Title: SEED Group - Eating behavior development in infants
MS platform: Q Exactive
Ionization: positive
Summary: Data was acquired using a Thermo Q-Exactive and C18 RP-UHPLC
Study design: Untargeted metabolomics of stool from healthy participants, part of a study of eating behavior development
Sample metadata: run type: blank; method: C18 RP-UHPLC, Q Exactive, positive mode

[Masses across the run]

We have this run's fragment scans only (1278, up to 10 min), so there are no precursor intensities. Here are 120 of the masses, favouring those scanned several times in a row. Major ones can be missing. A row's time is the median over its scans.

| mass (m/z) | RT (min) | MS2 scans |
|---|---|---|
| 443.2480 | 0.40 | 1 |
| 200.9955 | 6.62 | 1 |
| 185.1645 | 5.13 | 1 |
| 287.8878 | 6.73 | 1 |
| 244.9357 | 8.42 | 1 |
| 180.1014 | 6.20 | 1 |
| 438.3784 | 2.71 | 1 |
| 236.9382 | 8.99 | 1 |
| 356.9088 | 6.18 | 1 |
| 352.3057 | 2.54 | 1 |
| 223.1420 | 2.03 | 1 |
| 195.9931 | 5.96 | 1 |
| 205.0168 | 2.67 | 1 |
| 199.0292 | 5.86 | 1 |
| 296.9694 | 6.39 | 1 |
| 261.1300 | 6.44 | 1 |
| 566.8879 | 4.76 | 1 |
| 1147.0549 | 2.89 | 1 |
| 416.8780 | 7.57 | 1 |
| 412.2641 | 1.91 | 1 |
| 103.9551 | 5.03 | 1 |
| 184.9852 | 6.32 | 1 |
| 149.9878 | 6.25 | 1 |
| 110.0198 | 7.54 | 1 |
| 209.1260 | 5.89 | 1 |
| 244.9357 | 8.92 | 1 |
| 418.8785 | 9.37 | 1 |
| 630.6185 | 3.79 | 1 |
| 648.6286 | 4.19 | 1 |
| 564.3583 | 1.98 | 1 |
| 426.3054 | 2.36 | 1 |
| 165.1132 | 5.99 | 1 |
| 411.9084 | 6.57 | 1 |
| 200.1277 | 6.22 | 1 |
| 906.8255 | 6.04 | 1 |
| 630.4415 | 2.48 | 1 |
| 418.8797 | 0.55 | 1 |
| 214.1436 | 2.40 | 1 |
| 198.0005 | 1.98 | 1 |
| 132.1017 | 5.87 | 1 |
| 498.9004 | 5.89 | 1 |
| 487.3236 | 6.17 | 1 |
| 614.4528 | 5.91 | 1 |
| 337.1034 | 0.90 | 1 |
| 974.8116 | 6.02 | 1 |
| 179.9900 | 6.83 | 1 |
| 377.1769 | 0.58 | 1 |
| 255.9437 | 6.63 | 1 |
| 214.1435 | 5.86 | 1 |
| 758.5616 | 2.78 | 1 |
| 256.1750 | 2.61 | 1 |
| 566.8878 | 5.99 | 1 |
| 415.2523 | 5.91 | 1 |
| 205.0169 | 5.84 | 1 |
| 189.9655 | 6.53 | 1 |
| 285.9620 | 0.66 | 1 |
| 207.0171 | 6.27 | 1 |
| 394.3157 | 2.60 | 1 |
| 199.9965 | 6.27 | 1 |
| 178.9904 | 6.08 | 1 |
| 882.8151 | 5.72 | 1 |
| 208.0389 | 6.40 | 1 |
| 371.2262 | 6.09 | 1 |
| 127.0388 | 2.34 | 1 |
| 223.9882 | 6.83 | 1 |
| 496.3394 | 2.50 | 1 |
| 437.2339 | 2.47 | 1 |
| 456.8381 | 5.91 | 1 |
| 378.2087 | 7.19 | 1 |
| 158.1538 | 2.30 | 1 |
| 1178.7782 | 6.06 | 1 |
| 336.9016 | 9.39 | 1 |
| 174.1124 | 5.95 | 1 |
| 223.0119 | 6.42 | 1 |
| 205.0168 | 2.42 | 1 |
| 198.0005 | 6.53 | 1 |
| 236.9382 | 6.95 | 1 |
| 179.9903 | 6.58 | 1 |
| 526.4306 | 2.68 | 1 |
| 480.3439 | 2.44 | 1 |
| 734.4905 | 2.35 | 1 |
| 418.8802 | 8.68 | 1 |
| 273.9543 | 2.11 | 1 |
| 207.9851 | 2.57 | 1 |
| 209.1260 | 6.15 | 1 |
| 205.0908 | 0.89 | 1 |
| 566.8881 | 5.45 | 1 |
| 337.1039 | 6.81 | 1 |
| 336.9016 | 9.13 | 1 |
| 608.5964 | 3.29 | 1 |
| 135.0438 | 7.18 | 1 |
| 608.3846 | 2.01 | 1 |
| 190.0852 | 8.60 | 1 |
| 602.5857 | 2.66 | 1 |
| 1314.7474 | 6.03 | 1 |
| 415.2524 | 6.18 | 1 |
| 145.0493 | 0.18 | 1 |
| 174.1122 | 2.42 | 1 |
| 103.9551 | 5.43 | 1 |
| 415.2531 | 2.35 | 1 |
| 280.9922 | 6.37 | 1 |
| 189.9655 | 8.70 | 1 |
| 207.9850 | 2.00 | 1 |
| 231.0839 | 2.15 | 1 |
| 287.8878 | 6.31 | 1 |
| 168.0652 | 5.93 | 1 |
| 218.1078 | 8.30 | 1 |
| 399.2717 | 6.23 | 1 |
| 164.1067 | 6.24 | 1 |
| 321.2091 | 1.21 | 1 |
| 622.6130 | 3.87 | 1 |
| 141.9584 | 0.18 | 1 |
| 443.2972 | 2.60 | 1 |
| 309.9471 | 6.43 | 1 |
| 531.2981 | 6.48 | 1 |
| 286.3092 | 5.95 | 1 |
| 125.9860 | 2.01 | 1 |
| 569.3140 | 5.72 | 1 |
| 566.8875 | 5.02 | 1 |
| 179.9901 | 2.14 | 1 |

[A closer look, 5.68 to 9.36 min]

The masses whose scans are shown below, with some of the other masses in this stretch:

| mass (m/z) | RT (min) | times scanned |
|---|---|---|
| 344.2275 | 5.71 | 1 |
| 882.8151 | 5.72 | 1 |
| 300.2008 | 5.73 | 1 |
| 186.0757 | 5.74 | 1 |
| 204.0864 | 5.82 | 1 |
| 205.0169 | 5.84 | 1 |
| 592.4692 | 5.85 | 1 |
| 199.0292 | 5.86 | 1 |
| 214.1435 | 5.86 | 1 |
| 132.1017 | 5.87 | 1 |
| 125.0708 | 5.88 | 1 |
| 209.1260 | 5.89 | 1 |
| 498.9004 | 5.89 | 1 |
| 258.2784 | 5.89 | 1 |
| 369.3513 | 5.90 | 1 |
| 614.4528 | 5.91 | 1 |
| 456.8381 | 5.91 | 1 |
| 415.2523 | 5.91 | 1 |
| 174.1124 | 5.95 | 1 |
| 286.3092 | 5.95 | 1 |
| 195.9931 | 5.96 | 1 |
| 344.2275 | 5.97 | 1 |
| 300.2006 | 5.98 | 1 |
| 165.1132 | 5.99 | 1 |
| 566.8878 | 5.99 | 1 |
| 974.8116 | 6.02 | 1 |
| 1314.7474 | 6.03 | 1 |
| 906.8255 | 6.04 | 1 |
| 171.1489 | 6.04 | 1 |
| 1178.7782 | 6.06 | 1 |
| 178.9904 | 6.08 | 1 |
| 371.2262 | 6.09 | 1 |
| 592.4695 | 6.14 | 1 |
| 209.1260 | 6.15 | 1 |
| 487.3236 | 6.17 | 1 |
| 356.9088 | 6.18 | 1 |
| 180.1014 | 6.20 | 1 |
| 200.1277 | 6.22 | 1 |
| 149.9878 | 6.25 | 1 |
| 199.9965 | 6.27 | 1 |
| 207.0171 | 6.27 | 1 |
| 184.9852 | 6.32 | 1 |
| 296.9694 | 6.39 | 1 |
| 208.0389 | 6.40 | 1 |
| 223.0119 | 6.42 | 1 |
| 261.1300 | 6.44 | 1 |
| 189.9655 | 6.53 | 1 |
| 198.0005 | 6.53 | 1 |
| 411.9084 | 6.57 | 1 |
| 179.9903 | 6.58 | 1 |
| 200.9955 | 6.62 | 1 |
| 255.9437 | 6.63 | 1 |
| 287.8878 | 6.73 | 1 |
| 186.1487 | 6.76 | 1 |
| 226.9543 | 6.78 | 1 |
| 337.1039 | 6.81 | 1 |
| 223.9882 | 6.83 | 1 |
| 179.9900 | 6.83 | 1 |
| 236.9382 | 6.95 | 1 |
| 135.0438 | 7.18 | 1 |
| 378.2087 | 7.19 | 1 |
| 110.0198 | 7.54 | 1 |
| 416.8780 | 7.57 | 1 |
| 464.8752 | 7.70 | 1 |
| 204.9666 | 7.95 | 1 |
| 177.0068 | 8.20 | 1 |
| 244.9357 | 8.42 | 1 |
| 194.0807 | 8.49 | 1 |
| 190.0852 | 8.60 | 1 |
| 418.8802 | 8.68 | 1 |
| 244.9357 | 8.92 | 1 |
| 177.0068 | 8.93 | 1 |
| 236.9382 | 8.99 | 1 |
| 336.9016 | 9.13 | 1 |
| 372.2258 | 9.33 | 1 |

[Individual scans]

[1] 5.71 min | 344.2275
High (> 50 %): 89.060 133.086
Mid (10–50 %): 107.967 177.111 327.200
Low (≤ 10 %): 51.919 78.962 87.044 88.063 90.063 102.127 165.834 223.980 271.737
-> heptaethylene glycol, OCCOCCOCCOCCOCCOCCOCCO; C14H30O8, [M+NH4]+. No standard was run. Likely class: Organooxygen compounds.
Structure candidates for C14H30O8 [M+NH4]+, most likely first:
  0.95 heptaethylene glycol, OCCOCCOCCOCCOCCOCCOCCO
  0.05 other
Peaks:
  327.200: C14H31O8+
  177.111: C8H17O4+ (*CCOCCOCCOCCO)
  133.086: C6H13O3+ (*CCOCCOCCO)
  89.060: C4H9O2+ (*CCOCCO)

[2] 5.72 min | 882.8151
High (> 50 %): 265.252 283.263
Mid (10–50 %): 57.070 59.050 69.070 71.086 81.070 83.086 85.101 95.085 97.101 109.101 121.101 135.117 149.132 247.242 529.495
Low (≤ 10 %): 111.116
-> Ion formula probably C54H108NO7+.
Structure candidates for C54H104O7 [M+NH4]+, most likely first:
  0.33 CCCCCCC(O)CCCCCCCCCCC(=O)OC(CCCCCC)CCCCCCCCCCC(=O)OC(CCCCCC)CCCCCCCCCCC(=O)O
  0.67 other
Peaks:
  283.263: C18H35O2+
  265.252: C18H33O+
  247.242: C18H31+
  149.132: C11H17+
  135.117: C10H15+
  121.101: C9H13+
  111.116: C8H15+
  109.101: C8H13+
  97.101: C7H13+
  95.085: C7H11+
  85.101: C6H13+
  83.086: C6H11+
  81.070: C6H9+
  71.086: C5H11+
  69.070: C5H9+
  59.050: C3H7O+
  57.070: C4H9+

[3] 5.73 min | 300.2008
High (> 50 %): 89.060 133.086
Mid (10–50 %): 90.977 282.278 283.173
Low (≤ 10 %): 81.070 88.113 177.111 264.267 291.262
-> Hexaethylene glycol, OCCOCCOCCOCCOCCOCCO; C12H26O7, [M+NH4]+. No standard was run. Likely class: Organooxygen compounds.
Structure candidates for C12H26O7 [M+NH4]+, most likely first:
  0.92 Hexaethylene glycol, OCCOCCOCCOCCOCCOCCO
  0.08 other
Peaks:
  283.173: C12H27O7+
  133.086: C6H13O3+ (*CCOCCOCCO)
  89.060: C4H9O2+ (*CCOCCO)

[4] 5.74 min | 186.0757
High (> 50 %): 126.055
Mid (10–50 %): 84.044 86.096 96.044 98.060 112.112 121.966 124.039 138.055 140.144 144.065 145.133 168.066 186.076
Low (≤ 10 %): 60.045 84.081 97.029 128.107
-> The ion is C8H12NO4+.
Peaks:
  186.076: C8H12NO4+ (precursor)
  168.066: C8H10NO3+
  144.065: C6H10NO3+
  138.055: C7H8NO2+
  126.055: C6H8NO2+
  124.039: C6H6NO2+
  98.060: C5H8NO+
  97.029: C5H5O2+
  96.044: C5H6NO+
  86.096: C5H12N+
  84.081: C5H10N+
  84.044: C4H6NO+
  60.045: C2H6NO+

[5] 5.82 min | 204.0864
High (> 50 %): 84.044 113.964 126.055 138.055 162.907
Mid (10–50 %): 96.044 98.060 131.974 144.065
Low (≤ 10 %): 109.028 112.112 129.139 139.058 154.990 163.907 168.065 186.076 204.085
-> The ion is C8H14NO5+.
Structure candidates for C8H15NO6 [M+H-H2O]+, most likely first:
  0.14 N-acetylglucosamine, CC(=O)NC1C(O)OC(CO)C(O)C1O
  0.86 other
Peaks:
  204.085: C8H14NO5+ (precursor)
  186.076: C8H12NO4+
  168.065: C8H10NO3+
  144.065: C6H10NO3+
  138.055: C7H8NO2+
  126.055: C6H8NO2+
  109.028: C6H5O2+
  98.060: C5H8NO+
  96.044: C5H6NO+
  84.044: C4H6NO+

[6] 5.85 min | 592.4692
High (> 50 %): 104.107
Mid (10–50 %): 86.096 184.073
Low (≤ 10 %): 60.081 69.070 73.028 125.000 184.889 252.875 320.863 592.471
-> [M+H]+ of LPC O-24:1, C32H66NO6P.
Peaks:
  592.471: C32H67NO6P+ (precursor)
  184.073: C5H15NO4P+
  125.000: C2H6O4P+
  104.107: C5H14NO+
  86.096: C5H12N+
  60.081: C3H10N+

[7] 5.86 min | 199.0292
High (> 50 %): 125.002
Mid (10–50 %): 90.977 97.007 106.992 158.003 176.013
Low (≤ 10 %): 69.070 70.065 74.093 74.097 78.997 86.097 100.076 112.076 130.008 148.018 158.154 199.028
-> Formula: undetermined. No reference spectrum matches.

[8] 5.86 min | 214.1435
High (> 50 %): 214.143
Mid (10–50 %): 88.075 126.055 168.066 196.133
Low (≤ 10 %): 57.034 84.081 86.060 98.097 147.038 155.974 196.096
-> The ion is C11H20NO3+.
Peaks:
  214.143: C11H20NO3+ (precursor)
  196.133: C11H18NO2+
  126.055: C6H8NO2+
  98.097: C6H12N+
  88.075: C4H10NO+
  86.060: C4H8NO+
  84.081: C5H10N+
  57.034: C3H5O+

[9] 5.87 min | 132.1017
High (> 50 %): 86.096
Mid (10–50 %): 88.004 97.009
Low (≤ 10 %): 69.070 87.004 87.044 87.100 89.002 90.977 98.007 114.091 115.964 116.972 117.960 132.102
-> Likely formula C6H13NO2 ([M+H]+, ion C6H14NO2+). Likely class: Carboxylic acids and derivatives.
Structure candidates for C6H13NO2 [M+H]+, most likely first:
  0.12 Leucine, CC(C)CC(N)C(=O)O
  0.06 Isoleucine, CCC(C)C(N)C(=O)O
  0.04 Norleucine, CCCCC(N)C(=O)O
  0.78 other
Peaks:
  132.102: C6H14NO2+ (precursor)
  86.096: C5H12N+
  69.070: C5H9+

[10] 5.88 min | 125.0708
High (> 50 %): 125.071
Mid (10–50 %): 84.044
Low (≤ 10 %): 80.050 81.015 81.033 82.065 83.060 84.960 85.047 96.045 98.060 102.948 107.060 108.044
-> The ion is C6H9N2O+.
Peaks:
  125.071: C6H9N2O+ (precursor)
  108.044: C6H6NO+
  84.044: C4H6NO+
  83.060: C4H7N2+
  80.050: C5H6N+

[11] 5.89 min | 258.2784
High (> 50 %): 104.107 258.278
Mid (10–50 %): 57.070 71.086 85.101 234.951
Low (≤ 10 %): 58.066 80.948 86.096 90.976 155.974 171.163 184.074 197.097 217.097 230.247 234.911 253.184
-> The ion is C16H36NO+.
Peaks:
  258.278: C16H36NO+ (precursor)
  230.247: C14H32NO+
  104.107: C5H14NO+
  86.096: C5H12N+
  85.101: C6H13+
  71.086: C5H11+
  58.066: C3H8N+
  57.070: C4H9+

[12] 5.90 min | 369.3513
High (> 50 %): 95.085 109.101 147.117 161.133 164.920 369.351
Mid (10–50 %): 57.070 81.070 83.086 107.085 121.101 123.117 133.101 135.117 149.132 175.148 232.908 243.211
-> The ion is C27H45+. Likely class: Steroids and steroid derivatives.
Peaks:
  369.351: C27H45+ (precursor)
  243.211: C18H27+
  175.148: C13H19+
  161.133: C12H17+
  149.132: C11H17+
  147.117: C11H15+
  135.117: C10H15+
  133.101: C10H13+
  123.117: C9H15+
  121.101: C9H13+
  109.101: C8H13+
  107.085: C8H11+
  95.085: C7H11+
  83.086: C6H11+
  81.070: C6H9+
  57.070: C4H9+

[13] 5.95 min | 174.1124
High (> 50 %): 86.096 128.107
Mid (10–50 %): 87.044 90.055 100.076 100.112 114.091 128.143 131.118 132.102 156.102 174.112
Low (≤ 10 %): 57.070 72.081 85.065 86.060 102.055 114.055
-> Likely formula C8H15NO3 ([M+H]+, ion C8H16NO3+). Likely class: Carboxylic acids and derivatives.
Structure candidates for C8H15NO3 [M+H]+, most likely first:
  0.30 N-acetyl-l-leucine, CC(=O)NC(CC(C)C)C(=O)O
  0.07 N-Acetyl-allo-isoleucine, CCC(C)C(NC(C)=O)C(=O)O
  0.04 N-acetyl-d-norleucine, CCCCC(NC(C)=O)C(=O)O
  0.59 other
Peaks:
  174.112: C8H16NO3+ (precursor)
  156.102: C8H14NO2+
  132.102: C6H14NO2+
  128.107: C7H14NO+
  114.091: C6H12NO+
  114.055: C5H8NO2+
  102.055: C4H8NO2+
  100.112: C6H14N+
  100.076: C5H10NO+
  90.055: C3H8NO2+
  87.044: C4H7O2+
  86.096: C5H12N+
  86.060: C4H8NO+
  85.065: C5H9O+
  72.081: C4H10N+
  57.070: C4H9+

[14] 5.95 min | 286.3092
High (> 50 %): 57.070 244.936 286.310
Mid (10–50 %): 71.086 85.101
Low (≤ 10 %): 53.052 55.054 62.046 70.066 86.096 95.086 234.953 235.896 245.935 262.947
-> Ion formula probably C18H40NO+. The call may need more than this one scan.
Peaks:
  286.310: C18H40NO+ (precursor)
  95.086: C7H11+
  86.096: C5H12N+
  85.101: C6H13+
  71.086: C5H11+
  70.066: C4H8N+
  57.070: C4H9+
  55.054: C4H7+

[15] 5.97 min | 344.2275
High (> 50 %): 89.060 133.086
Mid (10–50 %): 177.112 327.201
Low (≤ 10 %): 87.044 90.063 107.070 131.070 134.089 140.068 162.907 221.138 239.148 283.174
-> heptaethylene glycol, OCCOCCOCCOCCOCCOCCOCCO; C14H30O8, [M+NH4]+. No standard was run. Likely class: Organooxygen compounds.
Structure candidates for C14H30O8 [M+NH4]+, most likely first:
  0.96 heptaethylene glycol, OCCOCCOCCOCCOCCOCCOCCO
  0.04 other
Peaks:
  327.201: C14H31O8+
  177.112: C8H17O4+ (*CCOCCOCCOCCO)
  133.086: C6H13O3+ (*CCOCCOCCO)
  89.060: C4H9O2+ (*CCOCCO)

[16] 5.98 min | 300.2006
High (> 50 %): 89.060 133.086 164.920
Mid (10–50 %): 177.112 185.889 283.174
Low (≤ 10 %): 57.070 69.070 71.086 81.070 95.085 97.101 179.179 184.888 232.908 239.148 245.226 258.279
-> Hexaethylene glycol, OCCOCCOCCOCCOCCOCCO; C12H26O7, [M+NH4]+. No standard was run. Likely class: Organooxygen compounds.
Structure candidates for C12H26O7 [M+NH4]+, most likely first:
  0.94 Hexaethylene glycol, OCCOCCOCCOCCOCCOCCO
  0.06 other
Peaks:
  283.174: C12H27O7+
  239.148: C10H23O6+ (*OCCOCCOCCOCCOCCO)
  133.086: C6H13O3+ (*CCOCCOCCO)
  95.085: C7H11+
  89.060: C4H9O2+ (*CCOCCO)
  81.070: C6H9+
  71.086: C5H11+
  69.070: C5H9+
  57.070: C4H9+

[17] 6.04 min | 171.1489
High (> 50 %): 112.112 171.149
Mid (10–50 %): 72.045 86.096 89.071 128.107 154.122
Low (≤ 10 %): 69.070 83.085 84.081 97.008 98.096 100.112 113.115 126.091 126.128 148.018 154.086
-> Likely formula C9H18N2O ([M+H]+, ion C9H19N2O+).
Peaks:
  171.149: C9H19N2O+ (precursor)
  154.122: C9H16NO+
  128.107: C7H14NO+
  126.091: C7H12NO+
  112.112: C7H14N+
  100.112: C6H14N+
  98.096: C6H12N+
  89.071: C3H9N2O+
  86.096: C5H12N+
  84.081: C5H10N+
  83.085: C6H11+
  72.045: C3H6NO+

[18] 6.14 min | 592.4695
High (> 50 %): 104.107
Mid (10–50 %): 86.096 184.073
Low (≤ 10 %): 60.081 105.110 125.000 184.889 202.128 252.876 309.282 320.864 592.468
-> [M+H]+ of LPC O-24:1, C32H66NO6P.
Peaks:
  592.468: C32H67NO6P+ (precursor)
  184.073: C5H15NO4P+
  125.000: C2H6O4P+
  104.107: C5H14NO+
  86.096: C5H12N+
  60.081: C3H10N+

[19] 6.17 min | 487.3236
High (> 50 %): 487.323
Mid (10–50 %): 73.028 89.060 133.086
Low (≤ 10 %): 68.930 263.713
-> Ion formula probably C29H44NO5+. The selected precursor is its M+1 isotope peak.

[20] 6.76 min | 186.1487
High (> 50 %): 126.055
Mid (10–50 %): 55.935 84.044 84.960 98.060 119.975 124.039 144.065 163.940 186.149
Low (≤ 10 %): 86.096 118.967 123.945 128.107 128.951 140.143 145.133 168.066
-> Likely formula C10H19NO2 ([M+H]+, ion C10H20NO2+). Some main peaks are unassigned, so the spectrum may be mixed.

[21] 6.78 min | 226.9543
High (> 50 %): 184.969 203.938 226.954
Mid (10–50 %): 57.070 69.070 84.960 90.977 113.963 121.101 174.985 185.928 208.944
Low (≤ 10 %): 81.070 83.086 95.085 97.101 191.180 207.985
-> Reads as salt cluster ion.

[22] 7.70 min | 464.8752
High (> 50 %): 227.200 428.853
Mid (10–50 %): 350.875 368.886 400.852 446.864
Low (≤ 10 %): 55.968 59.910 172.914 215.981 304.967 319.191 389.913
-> Reads as inorganic or metal-containing ion.

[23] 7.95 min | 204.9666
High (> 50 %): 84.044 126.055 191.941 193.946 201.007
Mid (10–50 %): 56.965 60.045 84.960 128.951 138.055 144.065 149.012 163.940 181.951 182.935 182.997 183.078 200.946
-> Formula: undetermined. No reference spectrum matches.

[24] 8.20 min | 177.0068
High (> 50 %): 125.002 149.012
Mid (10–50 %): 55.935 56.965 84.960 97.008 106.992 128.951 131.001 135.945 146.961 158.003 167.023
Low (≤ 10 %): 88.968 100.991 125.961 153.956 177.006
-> Probably not a sample metabolite as such: iron adduct ion, FeC2H9N4O2+.

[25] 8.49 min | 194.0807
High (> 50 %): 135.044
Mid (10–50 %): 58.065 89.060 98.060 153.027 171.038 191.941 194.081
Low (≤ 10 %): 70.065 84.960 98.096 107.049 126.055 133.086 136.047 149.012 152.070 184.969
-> Ion formula probably C10H12NO3+. The call may need more than this one scan.
Peaks:
  194.081: C10H12NO3+ (precursor)
  152.070: C8H10NO2+
  135.044: C8H7O2+
  126.055: C6H8NO2+
  107.049: C7H7O+
  98.060: C5H8NO+
  89.060: C4H9O2+
  70.065: C4H8N+
  58.065: C3H8N+

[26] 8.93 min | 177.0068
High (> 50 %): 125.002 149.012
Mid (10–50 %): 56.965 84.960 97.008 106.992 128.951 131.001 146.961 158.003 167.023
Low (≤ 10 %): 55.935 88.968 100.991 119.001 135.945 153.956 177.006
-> Probably not a sample metabolite as such: calcium adduct ion, CaC4H9O5+.

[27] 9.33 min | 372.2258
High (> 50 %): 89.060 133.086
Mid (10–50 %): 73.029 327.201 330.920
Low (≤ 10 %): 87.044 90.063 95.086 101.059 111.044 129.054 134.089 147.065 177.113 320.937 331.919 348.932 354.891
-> By mass alone: 89.060 C4H9O2+, 73.029 C3H5O2+. Formula: undetermined. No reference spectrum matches.

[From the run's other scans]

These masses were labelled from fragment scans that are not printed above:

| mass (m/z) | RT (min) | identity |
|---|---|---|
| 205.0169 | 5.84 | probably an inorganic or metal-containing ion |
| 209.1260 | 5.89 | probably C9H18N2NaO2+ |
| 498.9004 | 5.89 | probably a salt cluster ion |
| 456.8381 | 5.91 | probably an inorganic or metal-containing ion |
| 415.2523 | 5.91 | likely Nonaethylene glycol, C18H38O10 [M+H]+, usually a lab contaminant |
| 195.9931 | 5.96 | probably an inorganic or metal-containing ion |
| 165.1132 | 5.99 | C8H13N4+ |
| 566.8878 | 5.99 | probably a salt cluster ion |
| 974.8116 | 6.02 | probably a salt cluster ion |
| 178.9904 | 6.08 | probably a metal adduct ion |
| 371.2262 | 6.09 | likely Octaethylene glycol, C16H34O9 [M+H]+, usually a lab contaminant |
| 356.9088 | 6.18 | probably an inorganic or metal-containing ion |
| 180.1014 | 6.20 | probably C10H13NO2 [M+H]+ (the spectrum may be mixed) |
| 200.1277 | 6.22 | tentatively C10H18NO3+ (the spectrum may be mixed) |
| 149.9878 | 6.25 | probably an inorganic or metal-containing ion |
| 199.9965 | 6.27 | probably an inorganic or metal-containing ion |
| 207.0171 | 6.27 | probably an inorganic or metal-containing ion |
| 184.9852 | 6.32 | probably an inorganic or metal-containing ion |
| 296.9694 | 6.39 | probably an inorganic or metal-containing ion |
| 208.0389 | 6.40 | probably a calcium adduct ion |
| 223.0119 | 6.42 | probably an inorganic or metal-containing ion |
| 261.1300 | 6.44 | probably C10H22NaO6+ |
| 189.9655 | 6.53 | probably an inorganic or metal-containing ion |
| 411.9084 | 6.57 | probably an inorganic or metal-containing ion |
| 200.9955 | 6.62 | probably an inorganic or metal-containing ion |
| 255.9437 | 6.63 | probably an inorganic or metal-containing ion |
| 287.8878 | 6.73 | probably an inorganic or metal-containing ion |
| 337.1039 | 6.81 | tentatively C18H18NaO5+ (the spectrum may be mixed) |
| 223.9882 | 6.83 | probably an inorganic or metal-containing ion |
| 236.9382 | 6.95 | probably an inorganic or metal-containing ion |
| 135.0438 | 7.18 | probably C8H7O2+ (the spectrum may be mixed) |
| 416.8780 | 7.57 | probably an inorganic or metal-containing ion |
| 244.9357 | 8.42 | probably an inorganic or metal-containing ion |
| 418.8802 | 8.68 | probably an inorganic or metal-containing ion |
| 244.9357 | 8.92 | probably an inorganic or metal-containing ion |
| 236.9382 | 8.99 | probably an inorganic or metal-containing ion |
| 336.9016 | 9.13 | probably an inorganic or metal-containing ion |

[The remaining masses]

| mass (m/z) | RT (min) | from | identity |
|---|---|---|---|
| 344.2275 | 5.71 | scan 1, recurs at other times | heptaethylene glycol, C14H30O8 [M+NH4]+, usually a lab contaminant (perhaps background, or a peak's tail) |
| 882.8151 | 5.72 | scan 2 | tentatively C54H108NO7+ |
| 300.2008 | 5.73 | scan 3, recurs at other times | Hexaethylene glycol, C12H26O7 [M+NH4]+, usually a lab contaminant (perhaps background, or a peak's tail) |
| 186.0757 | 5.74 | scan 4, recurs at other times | C8H12NO4+ (perhaps background, or a peak's tail) |
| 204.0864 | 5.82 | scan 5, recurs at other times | C8H14NO5+ (perhaps background, or a peak's tail) |
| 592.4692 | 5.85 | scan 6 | LPC O-24:1, C32H66NO6P [M+H]+ |
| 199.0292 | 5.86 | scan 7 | unassigned |
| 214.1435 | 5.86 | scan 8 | C11H20NO3+ |
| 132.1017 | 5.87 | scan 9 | probably C6H13NO2 [M+H]+ |
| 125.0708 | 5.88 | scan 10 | C6H9N2O+ |
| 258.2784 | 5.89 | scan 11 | C16H36NO+ |
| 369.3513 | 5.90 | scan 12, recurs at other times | C27H45+ (perhaps background, or a peak's tail) |
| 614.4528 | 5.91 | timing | probably [M+Na]+ of the molecule that gives 592.4692 (LPC O-24:1) |
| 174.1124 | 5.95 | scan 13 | probably C8H15NO3 [M+H]+ |
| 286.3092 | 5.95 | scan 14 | tentatively C18H40NO+ |
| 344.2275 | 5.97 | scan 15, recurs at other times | heptaethylene glycol, C14H30O8 [M+NH4]+, usually a lab contaminant (perhaps background, or a peak's tail) |
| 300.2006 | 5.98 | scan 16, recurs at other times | Hexaethylene glycol, C12H26O7 [M+NH4]+, usually a lab contaminant (perhaps background, or a peak's tail) |
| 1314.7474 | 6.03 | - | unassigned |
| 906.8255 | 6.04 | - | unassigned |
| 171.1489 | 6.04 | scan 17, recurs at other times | probably C9H18N2O [M+H]+ (perhaps background, or a peak's tail) |
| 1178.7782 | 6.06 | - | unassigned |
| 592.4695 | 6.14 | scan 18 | LPC O-24:1, C32H66NO6P [M+H]+ |
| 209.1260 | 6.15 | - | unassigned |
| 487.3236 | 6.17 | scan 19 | perhaps an isotope peak of C29H44NO5+ |
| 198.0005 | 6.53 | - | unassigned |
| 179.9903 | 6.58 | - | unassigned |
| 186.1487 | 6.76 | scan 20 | probably C10H19NO2 [M+H]+ (the spectrum may be mixed) |
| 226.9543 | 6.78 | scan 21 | probably a salt cluster ion |
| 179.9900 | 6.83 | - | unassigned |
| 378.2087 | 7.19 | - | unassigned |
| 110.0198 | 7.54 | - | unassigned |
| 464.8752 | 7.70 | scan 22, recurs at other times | probably an inorganic or metal-containing ion (perhaps background, or a peak's tail) |
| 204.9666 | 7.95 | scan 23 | unassigned |
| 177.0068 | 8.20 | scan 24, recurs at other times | probably an iron adduct ion (perhaps background, or a peak's tail) |
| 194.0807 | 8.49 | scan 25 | tentatively C10H12NO3+ |
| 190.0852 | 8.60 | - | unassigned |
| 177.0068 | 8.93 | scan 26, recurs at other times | probably a calcium adduct ion (perhaps background, or a peak's tail) |
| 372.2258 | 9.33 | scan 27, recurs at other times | unassigned (perhaps background, or a peak's tail) |

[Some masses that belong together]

- At 5.85 min, 2 masses probably come from one molecule, LPC O-24:1 (C32H66NO6P): 592.4692 [M+H]+ and 614.4528 [M+Na]+.